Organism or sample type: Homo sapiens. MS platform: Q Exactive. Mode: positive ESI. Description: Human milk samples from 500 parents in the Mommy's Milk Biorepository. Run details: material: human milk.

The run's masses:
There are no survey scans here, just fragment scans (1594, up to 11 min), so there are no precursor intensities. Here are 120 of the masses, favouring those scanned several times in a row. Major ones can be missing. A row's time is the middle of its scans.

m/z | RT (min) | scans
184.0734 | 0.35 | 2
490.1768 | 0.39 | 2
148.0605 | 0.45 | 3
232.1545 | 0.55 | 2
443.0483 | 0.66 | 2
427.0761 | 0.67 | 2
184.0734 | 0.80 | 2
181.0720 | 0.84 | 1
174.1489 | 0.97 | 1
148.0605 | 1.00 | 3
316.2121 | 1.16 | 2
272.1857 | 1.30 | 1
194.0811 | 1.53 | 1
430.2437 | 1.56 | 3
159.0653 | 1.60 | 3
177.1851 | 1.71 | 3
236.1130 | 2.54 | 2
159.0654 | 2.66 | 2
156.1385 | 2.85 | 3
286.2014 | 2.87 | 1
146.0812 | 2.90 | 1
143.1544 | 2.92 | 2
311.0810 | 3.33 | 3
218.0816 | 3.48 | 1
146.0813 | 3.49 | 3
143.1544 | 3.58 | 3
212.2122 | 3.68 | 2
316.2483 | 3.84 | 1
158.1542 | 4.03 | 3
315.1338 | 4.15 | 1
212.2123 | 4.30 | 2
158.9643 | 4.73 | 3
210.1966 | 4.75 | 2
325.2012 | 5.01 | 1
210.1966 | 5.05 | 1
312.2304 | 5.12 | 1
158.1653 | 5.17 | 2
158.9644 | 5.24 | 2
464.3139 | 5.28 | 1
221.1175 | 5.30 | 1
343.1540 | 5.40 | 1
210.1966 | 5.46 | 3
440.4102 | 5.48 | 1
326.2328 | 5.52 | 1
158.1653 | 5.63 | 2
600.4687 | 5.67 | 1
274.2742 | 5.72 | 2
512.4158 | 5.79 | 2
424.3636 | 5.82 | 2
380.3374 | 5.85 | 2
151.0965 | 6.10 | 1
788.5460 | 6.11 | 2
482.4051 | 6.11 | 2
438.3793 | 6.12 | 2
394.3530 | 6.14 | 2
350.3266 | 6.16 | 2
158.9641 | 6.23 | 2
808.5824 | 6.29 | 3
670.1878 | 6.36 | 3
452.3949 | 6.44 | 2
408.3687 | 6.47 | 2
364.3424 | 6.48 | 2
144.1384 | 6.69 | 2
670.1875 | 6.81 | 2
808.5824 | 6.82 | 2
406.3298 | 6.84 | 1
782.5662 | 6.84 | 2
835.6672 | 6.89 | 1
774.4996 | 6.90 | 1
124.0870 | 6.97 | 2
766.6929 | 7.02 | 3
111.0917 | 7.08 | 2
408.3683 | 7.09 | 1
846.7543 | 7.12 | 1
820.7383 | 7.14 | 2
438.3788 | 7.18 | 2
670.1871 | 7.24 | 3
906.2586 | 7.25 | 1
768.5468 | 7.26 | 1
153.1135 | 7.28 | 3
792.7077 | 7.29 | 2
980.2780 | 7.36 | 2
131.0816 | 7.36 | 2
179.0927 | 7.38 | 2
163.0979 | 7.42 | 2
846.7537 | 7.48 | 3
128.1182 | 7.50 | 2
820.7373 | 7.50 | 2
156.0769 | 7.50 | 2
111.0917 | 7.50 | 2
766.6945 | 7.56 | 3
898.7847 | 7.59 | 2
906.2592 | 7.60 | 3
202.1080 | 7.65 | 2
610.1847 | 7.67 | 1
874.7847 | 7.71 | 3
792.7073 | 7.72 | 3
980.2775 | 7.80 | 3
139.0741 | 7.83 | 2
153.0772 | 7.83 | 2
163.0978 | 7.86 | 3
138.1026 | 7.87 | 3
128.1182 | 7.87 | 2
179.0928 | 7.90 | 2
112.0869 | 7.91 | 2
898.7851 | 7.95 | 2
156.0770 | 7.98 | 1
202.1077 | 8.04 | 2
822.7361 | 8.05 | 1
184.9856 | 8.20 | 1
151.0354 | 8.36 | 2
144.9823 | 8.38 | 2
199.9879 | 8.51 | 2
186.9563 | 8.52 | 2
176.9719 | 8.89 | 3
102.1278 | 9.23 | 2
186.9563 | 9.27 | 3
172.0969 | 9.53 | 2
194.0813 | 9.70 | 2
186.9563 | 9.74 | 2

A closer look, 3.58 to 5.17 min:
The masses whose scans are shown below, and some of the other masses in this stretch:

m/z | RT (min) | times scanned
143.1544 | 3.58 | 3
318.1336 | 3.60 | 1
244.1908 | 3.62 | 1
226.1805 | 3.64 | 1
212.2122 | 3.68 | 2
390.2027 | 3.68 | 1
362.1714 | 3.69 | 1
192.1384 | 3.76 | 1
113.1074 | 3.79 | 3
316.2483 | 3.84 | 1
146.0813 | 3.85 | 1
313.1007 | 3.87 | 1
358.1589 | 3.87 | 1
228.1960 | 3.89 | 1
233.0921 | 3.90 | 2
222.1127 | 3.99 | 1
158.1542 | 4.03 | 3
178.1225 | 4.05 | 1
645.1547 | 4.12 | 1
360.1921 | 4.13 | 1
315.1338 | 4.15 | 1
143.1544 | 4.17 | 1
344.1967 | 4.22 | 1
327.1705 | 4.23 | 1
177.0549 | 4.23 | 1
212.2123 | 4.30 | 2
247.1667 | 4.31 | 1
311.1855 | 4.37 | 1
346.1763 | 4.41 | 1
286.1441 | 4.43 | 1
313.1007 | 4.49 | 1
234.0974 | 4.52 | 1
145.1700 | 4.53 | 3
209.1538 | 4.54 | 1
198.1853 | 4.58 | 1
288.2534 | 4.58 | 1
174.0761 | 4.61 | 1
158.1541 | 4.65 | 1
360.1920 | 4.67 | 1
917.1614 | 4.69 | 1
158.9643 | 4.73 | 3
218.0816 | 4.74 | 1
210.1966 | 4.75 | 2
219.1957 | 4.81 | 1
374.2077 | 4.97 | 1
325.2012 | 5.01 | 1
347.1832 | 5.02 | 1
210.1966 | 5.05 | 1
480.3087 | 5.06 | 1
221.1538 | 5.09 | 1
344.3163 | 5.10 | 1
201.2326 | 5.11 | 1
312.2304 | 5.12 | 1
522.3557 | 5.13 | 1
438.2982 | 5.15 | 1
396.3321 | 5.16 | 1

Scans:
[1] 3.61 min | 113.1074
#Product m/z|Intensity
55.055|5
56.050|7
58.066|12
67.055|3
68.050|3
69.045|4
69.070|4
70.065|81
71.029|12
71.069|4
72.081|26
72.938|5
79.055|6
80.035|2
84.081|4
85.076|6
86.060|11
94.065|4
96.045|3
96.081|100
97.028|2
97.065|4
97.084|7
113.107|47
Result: The ion is C6H13N2+. (p = 1.00).
Peaks: 55.055 = C4H7+ loss of C2H6N2; 56.050 = C3H6N+ loss of C3H7N; 58.066 = C3H8N+ loss of C3H5N; 69.070 = C5H9+ loss of CH4N2; 70.065 = C4H8N+ loss of C2H5N; 72.081 = C4H10N+ loss of C2H3N; 85.076 = C4H9N2+ loss of C2H4; 96.081 = C6H10N+ loss of NH3; 113.107 = C6H13N2+ (precursor)

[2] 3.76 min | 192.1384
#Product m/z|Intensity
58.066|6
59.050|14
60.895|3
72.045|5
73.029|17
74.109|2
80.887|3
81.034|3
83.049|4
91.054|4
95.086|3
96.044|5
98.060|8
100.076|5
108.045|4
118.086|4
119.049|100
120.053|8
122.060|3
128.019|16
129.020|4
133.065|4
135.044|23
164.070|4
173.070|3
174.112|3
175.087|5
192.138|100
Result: The ion is C12H18NO+. (p = 1.00). Class: Benzene and substituted derivatives.
Peaks: 58.066 = C3H8N+; 59.050 = C3H7O+; 72.045 = C3H6NO+; 96.044 = C5H6NO+ loss of C7H12; 98.060 = C5H8NO+ loss of C7H10; 100.076 = C5H10NO+ loss of C7H8; 119.049 = C8H7O+ loss of C4H11N; 192.138 = C12H18NO+ (precursor)

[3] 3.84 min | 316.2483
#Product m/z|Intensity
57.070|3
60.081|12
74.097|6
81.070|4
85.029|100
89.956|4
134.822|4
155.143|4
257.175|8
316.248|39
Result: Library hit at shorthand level: CAR 10:0 | C17H33NO4 | [M+H]+.
Peaks: 57.070 = C4H9+; 60.081 = C3H10N+; 81.070 = C6H9+; 85.029 = C4H5O2+; 155.143 = C10H19O+; 257.175 = C14H25O4+ loss of C3H9N; 316.248 = C17H34NO4+ (precursor)

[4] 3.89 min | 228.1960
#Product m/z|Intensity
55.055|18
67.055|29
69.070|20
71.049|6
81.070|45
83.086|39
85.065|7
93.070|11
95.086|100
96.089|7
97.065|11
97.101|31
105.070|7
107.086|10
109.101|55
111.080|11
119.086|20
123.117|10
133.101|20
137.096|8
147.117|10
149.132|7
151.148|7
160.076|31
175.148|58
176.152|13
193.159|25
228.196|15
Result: The ion is C13H26NO2+. (p = 1.00). Class: Fatty Acyls.
Peaks: 55.055 = C4H7+; 67.055 = C5H7+; 69.070 = C5H9+; 71.049 = C4H7O+; 81.070 = C6H9+; 83.086 = C6H11+; 85.065 = C5H9O+; 93.070 = C7H9+; 95.086 = C7H11+; 97.065 = C6H9O+; 97.101 = C7H13+; 105.070 = C8H9+; 107.086 = C8H11+; 109.101 = C8H13+; 111.080 = C7H11O+; 119.086 = C9H11+; 123.117 = C9H15+; 133.101 = C10H13+; 147.117 = C11H15+; 149.132 = C11H17+; 151.148 = C11H19+ loss of C2H7NO2; 175.148 = C13H19+ loss of 2 H2O + NH3; 193.159 = C13H21O+ loss of H2O + NH3; 228.196 = C13H26NO2+ (precursor)

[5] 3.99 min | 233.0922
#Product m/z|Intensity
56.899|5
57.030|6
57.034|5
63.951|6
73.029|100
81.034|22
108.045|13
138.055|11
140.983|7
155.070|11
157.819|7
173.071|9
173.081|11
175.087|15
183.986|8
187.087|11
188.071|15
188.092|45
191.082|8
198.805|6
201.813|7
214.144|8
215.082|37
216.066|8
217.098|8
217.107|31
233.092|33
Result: The ion is C12H13N2O3+. (p = 0.94).
Peaks: 57.034 = C3H5O+; 73.029 = C3H5O2+; 81.034 = C5H5O+; 108.045 = C6H6NO+; 138.055 = C7H8NO2+ loss of C5H5NO; 155.070 = C8H11O3+ loss of C4H2N2; 173.071 = C10H9N2O+ loss of C2H4O2; 175.087 = C10H11N2O+ loss of C2H2O2; 187.087 = C11H11N2O+ loss of CH2O2; 188.071 = C11H10NO2+ loss of CH3NO; 191.082 = C10H11N2O2+ loss of C2H2O; 215.082 = C12H11N2O2+ loss of H2O; 216.066 = C12H10NO3+ loss of NH3; 233.092 = C12H13N2O3+ (precursor)

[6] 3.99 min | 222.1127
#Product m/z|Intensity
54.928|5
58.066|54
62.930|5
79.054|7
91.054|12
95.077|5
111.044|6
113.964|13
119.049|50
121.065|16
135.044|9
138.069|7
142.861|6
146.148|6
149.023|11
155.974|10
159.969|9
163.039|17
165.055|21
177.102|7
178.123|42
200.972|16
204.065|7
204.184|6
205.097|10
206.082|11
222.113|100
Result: The ion is C12H16NO3+. (p = 0.99).
Peaks: 58.066 = C3H8N+; 79.054 = C6H7+; 91.054 = C7H7+; 111.044 = C6H7O2+; 119.049 = C8H7O+; 121.065 = C8H9O+; 135.044 = C8H7O2+ loss of C4H9NO; 149.023 = C8H5O3+ loss of C4H11N; 163.039 = C9H7O3+ loss of C3H9N; 165.055 = C9H9O3+ loss of C3H7N; 178.123 = C11H16NO+ loss of CO2; 206.082 = C11H12NO3+ loss of CH4; 222.113 = C12H16NO3+ (precursor)

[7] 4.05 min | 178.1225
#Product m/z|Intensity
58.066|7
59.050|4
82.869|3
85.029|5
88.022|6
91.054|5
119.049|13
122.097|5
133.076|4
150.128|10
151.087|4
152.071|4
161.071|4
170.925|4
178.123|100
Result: Likely formula C11H15NO ([M+H]+, ion C11H16NO+). (p = 0.92).
Peaks: 58.066 = C3H8N+; 59.050 = C3H7O+; 91.054 = C7H7+ loss of C4H9NO; 119.049 = C8H7O+ loss of C3H9N; 122.097 = C8H12N+ loss of C3H4O; 150.128 = C10H16N+ loss of CO; 178.123 = C11H16NO+ (precursor)

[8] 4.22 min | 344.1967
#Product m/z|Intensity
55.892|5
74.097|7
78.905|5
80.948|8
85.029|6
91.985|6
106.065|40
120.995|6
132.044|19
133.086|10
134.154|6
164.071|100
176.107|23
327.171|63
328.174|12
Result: Likely formula C19H22N2O3 ([M+NH4]+, ion C19H26N3O3+). (p = 0.97).
Chance of each structure for C19H22N2O3 [M+NH4]+: 47% COC(=O)Nc1ccc(Cc2ccc(NC(=O)C(C)C)cc2)cc1; 4% CCCC(=O)Nc1ccc(Cc2ccc(NC(=O)OC)cc2)cc1 (in silico); 49% not listed
Peaks: 74.097 = C4H12N+; 85.029 = C4H5O2+; 106.065 = C7H8N+; 132.044 = C8H6NO+; 164.071 = C9H10NO2+; 176.107 = C11H14NO+; 327.171 = C19H23N2O3+ loss of NH3

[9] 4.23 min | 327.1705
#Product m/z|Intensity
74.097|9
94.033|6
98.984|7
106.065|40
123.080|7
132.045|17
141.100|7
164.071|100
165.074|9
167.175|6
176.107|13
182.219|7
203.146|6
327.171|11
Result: Comes out with scan 8, and the two masses fit one molecule, C19H22N2O3, as [M+NH4]+ there and [M+H]+ here. That would make the ion C19H23N2O3+.
Peaks: 74.097 = C4H12N+; 106.065 = C7H8N+; 123.080 = C8H11O+; 132.045 = C8H6NO+; 164.071 = C9H10NO2+; 176.107 = C11H14NO+; 327.171 = C19H23N2O3+ (precursor)

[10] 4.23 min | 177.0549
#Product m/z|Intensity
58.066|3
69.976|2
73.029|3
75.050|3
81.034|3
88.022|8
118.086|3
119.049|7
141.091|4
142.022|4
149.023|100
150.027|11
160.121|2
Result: The ion is C10H9O3+. Possibly formed in the source. (p = 0.96).
Peaks: 119.049 = C8H7O+ loss of C2H2O2; 149.023 = C8H5O3+ loss of C2H4

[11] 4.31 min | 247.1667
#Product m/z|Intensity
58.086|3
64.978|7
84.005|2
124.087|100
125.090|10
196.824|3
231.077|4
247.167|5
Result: The ion is C12H19N6+. (p = 0.92).
Peaks: 124.087 = C6H10N3+; 247.167 = C12H19N6+ (precursor)

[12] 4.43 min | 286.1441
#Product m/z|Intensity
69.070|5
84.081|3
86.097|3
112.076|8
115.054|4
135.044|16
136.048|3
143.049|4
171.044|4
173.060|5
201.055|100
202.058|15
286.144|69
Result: Level 2: Piperine | C17H19NO3 | [M+H]+ | O=C(C=CC=Cc1ccc2c(c1)OCO2)N1CCCCC1.
Peaks: 69.070 = C5H9+; 84.081 = C5H10N+ tetrahydropyridinium (piperidine type); 86.097 = C5H12N+ from *N1CCCCC1; 112.076 = C6H10NO+ from *C(=O)N1CCCCC1; 115.054 = C9H7+; 135.044 = C8H7O2+; 143.049 = C10H7O+; 171.044 = C11H7O2+; 173.060 = C11H9O2+ from *C=CC=Cc1ccc2c(c1)OCO2; 201.055 = C12H9O3+ from *C(=O)C=CC=Cc1ccc2c(c1)OCO2; 286.144 = C17H20NO3+ (precursor)

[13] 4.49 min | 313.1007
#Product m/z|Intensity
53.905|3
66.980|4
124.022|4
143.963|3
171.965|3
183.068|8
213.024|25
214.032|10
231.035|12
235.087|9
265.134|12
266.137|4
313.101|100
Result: Best formula C17H16N2O2S as [M+H]+; not identified further.
Peaks: 124.022 = C6H6NS+; 183.068 = C12H9NO+•; 213.024 = C12H7NOS+•; 214.032 = C12H8NOS+ loss of C5H9NO; 231.035 = C12H9NO2S+•; 235.087 = C15H11N2O+ loss of C2H6OS; 265.134 = C17H17N2O+ loss of OS; 313.101 = C17H17N2O2S+ (precursor)

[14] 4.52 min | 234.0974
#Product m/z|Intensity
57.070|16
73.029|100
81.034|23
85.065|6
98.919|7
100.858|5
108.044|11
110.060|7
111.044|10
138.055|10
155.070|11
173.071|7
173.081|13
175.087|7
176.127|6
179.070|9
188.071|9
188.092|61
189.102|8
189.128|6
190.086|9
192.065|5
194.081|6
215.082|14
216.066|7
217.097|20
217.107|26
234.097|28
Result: The ion is C9H16NO6+. (p = 0.97).
Chance of each structure for C9H15NO6 [M+H]+: 16% 2-[bis(2-formyloxyethyl)amino]ethyl formate, O=COCCN(CCOC=O)CCOC=O; 4% 2-[(1-carboxy-2-methylpropyl)amino]butanedioic acid, CC(C)C(NC(CC(=O)O)C(=O)O)C(=O)O; 3% 2-[[(1S)-1-carboxyethyl]amino]hexanedioic acid, CC(NC(CCCC(=O)O)C(=O)O)C(=O)O; 77% not listed
Peaks: 57.070 = C4H9+; 73.029 = C3H5O2+; 81.034 = C5H5O+; 85.065 = C5H9O+; 108.044 = C6H6NO+; 110.060 = C6H8NO+; 111.044 = C6H7O2+; 138.055 = C7H8NO2+; 155.070 = C8H11O3+ loss of CH5NO3; 173.081 = C8H13O4+ loss of CH3NO2; 188.092 = C8H14NO4+ loss of CH2O2; 234.097 = C9H16NO6+ (precursor)

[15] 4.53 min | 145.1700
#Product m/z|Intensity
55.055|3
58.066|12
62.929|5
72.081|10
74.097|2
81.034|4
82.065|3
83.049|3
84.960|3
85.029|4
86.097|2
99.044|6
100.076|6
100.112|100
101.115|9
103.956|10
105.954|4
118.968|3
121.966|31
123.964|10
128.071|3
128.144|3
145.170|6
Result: Likely formula C8H20N2 ([M+H]+, ion C8H21N2+). (p = 0.90). Class: Organonitrogen compounds.
Chance of each structure for C8H20N2 [M+H]+: 32% N,N'-diethylbutane-1,4-diamine, CCNCCCCNCC; 68% not listed
Peaks: 58.066 = C3H8N+ loss of C5H13N; 72.081 = C4H10N+ loss of C4H11N; 100.112 = C6H14N+ loss of C2H7N; 145.170 = C8H21N2+ (precursor)

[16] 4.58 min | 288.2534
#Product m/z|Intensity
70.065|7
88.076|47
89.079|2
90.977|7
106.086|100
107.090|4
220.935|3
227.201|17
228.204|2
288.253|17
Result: [M+H]+, C16H33NO3, CCCCCCCCCCCC(=O)N(CCO)CCO, Lauryl diethanolamide [level 2] The spectrum does not place double bonds or branches.
Peaks: 70.065 = C4H8N+; 88.076 = C4H10NO+; 106.086 = C4H12NO2+; 227.201 = C14H27O2+ loss of C2H7NO; 288.253 = C16H34NO3+ (precursor)

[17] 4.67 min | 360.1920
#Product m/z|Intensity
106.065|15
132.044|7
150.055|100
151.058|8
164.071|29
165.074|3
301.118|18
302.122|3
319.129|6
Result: Likely formula C19H22N2O4 ([M+NH4]+, ion C19H26N3O4+). (p = 0.98). Class: Benzene and substituted derivatives.
Chance of each structure for C19H22N2O4 [M+NH4]+: 21% COC(=O)Nc1ccc(Cc2ccc(NC(=O)OC(C)C)cc2)cc1 (in silico); 5% CCCOC(=O)Nc1ccc(Cc2ccc(NC(=O)OC)cc2)cc1; 74% not listed
Peaks: 106.065 = C7H8N+; 132.044 = C8H6NO+; 150.055 = C8H8NO2+; 164.071 = C9H10NO2+; 301.118 = C16H17N2O4+ loss of C3H9N

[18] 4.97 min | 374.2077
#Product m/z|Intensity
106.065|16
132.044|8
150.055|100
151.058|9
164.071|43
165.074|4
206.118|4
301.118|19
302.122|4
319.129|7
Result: Likely formula C20H24N2O4 ([M+NH4]+, ion C20H28N3O4+). (p = 0.98). Class: Benzene and substituted derivatives.
Chance of each structure for C20H24N2O4 [M+NH4]+: 10% COC(=O)Nc1ccc(Cc2ccc(NC(=O)OC(C)(C)C)cc2)cc1 (in silico); 5% CCCCOC(=O)Nc1ccc(Cc2ccc(NC(=O)OC)cc2)cc1; 85% not listed
Peaks: 106.065 = C7H8N+; 132.044 = C8H6NO+; 150.055 = C8H8NO2+; 164.071 = C9H10NO2+; 301.118 = C16H17N2O4+ loss of C4H11N

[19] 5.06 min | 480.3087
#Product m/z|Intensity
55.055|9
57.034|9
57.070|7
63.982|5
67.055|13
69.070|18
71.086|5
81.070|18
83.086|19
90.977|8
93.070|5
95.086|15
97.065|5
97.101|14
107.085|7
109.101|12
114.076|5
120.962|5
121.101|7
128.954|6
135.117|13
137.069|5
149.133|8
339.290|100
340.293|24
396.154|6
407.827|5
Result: Fragments are those of a lysophosphatidylethanolamine. Mass fits LPE 18:1, C23H46NO7P, as [M+H]+.
Peaks: 55.055 = C4H7+; 57.034 = C3H5O+; 57.070 = C4H9+; 67.055 = C5H7+; 69.070 = C5H9+; 71.086 = C5H11+; 81.070 = C6H9+; 83.086 = C6H11+; 93.070 = C7H9+; 95.086 = C7H11+; 97.065 = C6H9O+; 97.101 = C7H13+; 107.085 = C8H11+; 109.101 = C8H13+; 121.101 = C9H13+; 135.117 = C10H15+; 149.133 = C11H17+; 339.290 = C21H39O3+

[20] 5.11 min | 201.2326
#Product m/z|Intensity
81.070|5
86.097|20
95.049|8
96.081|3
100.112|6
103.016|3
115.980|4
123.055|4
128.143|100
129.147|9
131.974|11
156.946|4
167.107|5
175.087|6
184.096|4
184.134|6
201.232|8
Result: Likely formula C12H28N2 ([M+H]+, ion C12H29N2+). (p = 0.94).
Chance of each structure for C12H28N2 [M+H]+: 13% N,N,N',N'-tetraethylbutane-1,4-diamine, CCN(CC)CCCCN(CC)CC; 5% N,N'-dimethyl-N,N'-di(propan-2-yl)butane-1,4-diamine, CC(C)N(C)CCCCN(C)C(C)C; 82% not listed
Peaks: 81.070 = C6H9+; 86.097 = C5H12N+; 100.112 = C6H14N+; 128.143 = C8H18N+ loss of C4H11N; 201.232 = C12H29N2+ (precursor)

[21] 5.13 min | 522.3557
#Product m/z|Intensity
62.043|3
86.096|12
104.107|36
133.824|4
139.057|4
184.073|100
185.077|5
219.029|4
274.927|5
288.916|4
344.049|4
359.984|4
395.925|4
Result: lysophosphatidylcholine; LPC 18:1; C26H52NO7P; [M+H]+.
Peaks: 86.096 = C5H12N+; 104.107 = C5H14NO+; 184.073 = C5H15NO4P+

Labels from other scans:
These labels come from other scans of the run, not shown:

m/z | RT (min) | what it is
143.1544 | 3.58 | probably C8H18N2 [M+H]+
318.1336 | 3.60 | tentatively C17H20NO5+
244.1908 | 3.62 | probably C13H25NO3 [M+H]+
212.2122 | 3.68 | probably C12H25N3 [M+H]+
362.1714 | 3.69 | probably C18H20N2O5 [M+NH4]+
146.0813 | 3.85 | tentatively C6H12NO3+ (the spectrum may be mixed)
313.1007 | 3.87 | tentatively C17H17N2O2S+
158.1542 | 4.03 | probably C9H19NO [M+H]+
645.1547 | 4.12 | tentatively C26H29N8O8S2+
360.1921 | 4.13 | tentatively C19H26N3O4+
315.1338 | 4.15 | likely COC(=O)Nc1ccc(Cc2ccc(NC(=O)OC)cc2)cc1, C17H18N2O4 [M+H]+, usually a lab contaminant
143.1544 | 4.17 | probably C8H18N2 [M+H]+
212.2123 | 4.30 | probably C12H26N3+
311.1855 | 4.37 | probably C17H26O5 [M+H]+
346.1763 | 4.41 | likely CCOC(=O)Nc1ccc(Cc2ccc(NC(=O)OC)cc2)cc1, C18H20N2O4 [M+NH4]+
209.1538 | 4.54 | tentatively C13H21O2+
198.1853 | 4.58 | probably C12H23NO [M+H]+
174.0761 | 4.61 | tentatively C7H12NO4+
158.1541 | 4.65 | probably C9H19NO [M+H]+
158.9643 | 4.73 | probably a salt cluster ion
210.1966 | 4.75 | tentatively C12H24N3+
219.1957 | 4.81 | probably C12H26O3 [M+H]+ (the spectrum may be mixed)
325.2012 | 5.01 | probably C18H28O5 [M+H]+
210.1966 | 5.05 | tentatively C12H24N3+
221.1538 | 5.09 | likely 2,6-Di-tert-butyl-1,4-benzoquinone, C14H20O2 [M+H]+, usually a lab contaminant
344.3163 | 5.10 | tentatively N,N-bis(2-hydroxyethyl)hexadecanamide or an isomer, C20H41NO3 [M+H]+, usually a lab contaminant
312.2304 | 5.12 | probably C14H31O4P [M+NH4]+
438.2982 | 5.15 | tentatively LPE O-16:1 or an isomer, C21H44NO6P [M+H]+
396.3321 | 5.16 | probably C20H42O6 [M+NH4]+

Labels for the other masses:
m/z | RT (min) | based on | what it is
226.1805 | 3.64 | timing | probably [M+H-H2O]+ of the molecule that gives 244.1908 (C13H25NO3)
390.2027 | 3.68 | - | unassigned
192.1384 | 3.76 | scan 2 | C12H18NO+
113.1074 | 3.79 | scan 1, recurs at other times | C6H13N2+ (perhaps background, or a peak's tail)
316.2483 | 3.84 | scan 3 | putatively CAR 10:0, C17H33NO4 [M+H]+
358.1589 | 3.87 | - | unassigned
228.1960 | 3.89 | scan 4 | C13H26NO2+
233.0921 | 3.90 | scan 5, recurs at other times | C12H13N2O3+ (perhaps background, or a peak's tail)
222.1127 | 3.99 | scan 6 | C12H16NO3+
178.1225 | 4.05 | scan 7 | probably C11H15NO [M+H]+
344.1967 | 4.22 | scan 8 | probably C19H22N2O3 [M+NH4]+
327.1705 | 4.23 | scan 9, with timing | probably [M+H]+ of the molecule that gives 344.1967 (C19H22N2O3)
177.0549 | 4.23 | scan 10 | probably C10H9O3+
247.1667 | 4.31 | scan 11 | C12H19N6+
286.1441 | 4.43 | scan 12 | putatively Piperine, C17H19NO3 [M+H]+
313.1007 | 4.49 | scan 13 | probably C17H16N2O2S [M+H]+
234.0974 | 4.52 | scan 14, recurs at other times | C9H16NO6+ (perhaps background, or a peak's tail)
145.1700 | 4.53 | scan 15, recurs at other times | probably C8H20N2 [M+H]+ (perhaps background, or a peak's tail)
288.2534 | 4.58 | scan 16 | putatively Lauryl diethanolamide or an isomer, C16H33NO3 [M+H]+, usually a lab contaminant
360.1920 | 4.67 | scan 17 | probably C19H22N2O4 [M+NH4]+
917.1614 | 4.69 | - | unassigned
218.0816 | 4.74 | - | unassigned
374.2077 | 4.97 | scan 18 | probably C20H24N2O4 [M+NH4]+
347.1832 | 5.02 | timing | probably [M+Na]+ of the molecule that gives 325.2012 (C18H28O5)
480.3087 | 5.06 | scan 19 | LPE 18:1, C23H46NO7P [M+H]+
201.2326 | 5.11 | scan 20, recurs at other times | probably C12H28N2 [M+H]+ (perhaps background, or a peak's tail)
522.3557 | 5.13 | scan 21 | LPC 18:1, C26H52NO7P [M+H]+

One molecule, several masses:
- At 3.62 min, 2 masses probably come from one molecule, C13H25NO3: 244.1908 [M+H]+ and 226.1805 [M+H-H2O]+.
- At 4.22 min, 2 masses probably come from one molecule, C19H22N2O3: 344.1967 [M+NH4]+ and 327.1705 [M+H]+.
- At 5.01 min, 2 masses probably come from one molecule, C18H28O5: 325.2012 [M+H]+ and 347.1832 [M+Na]+.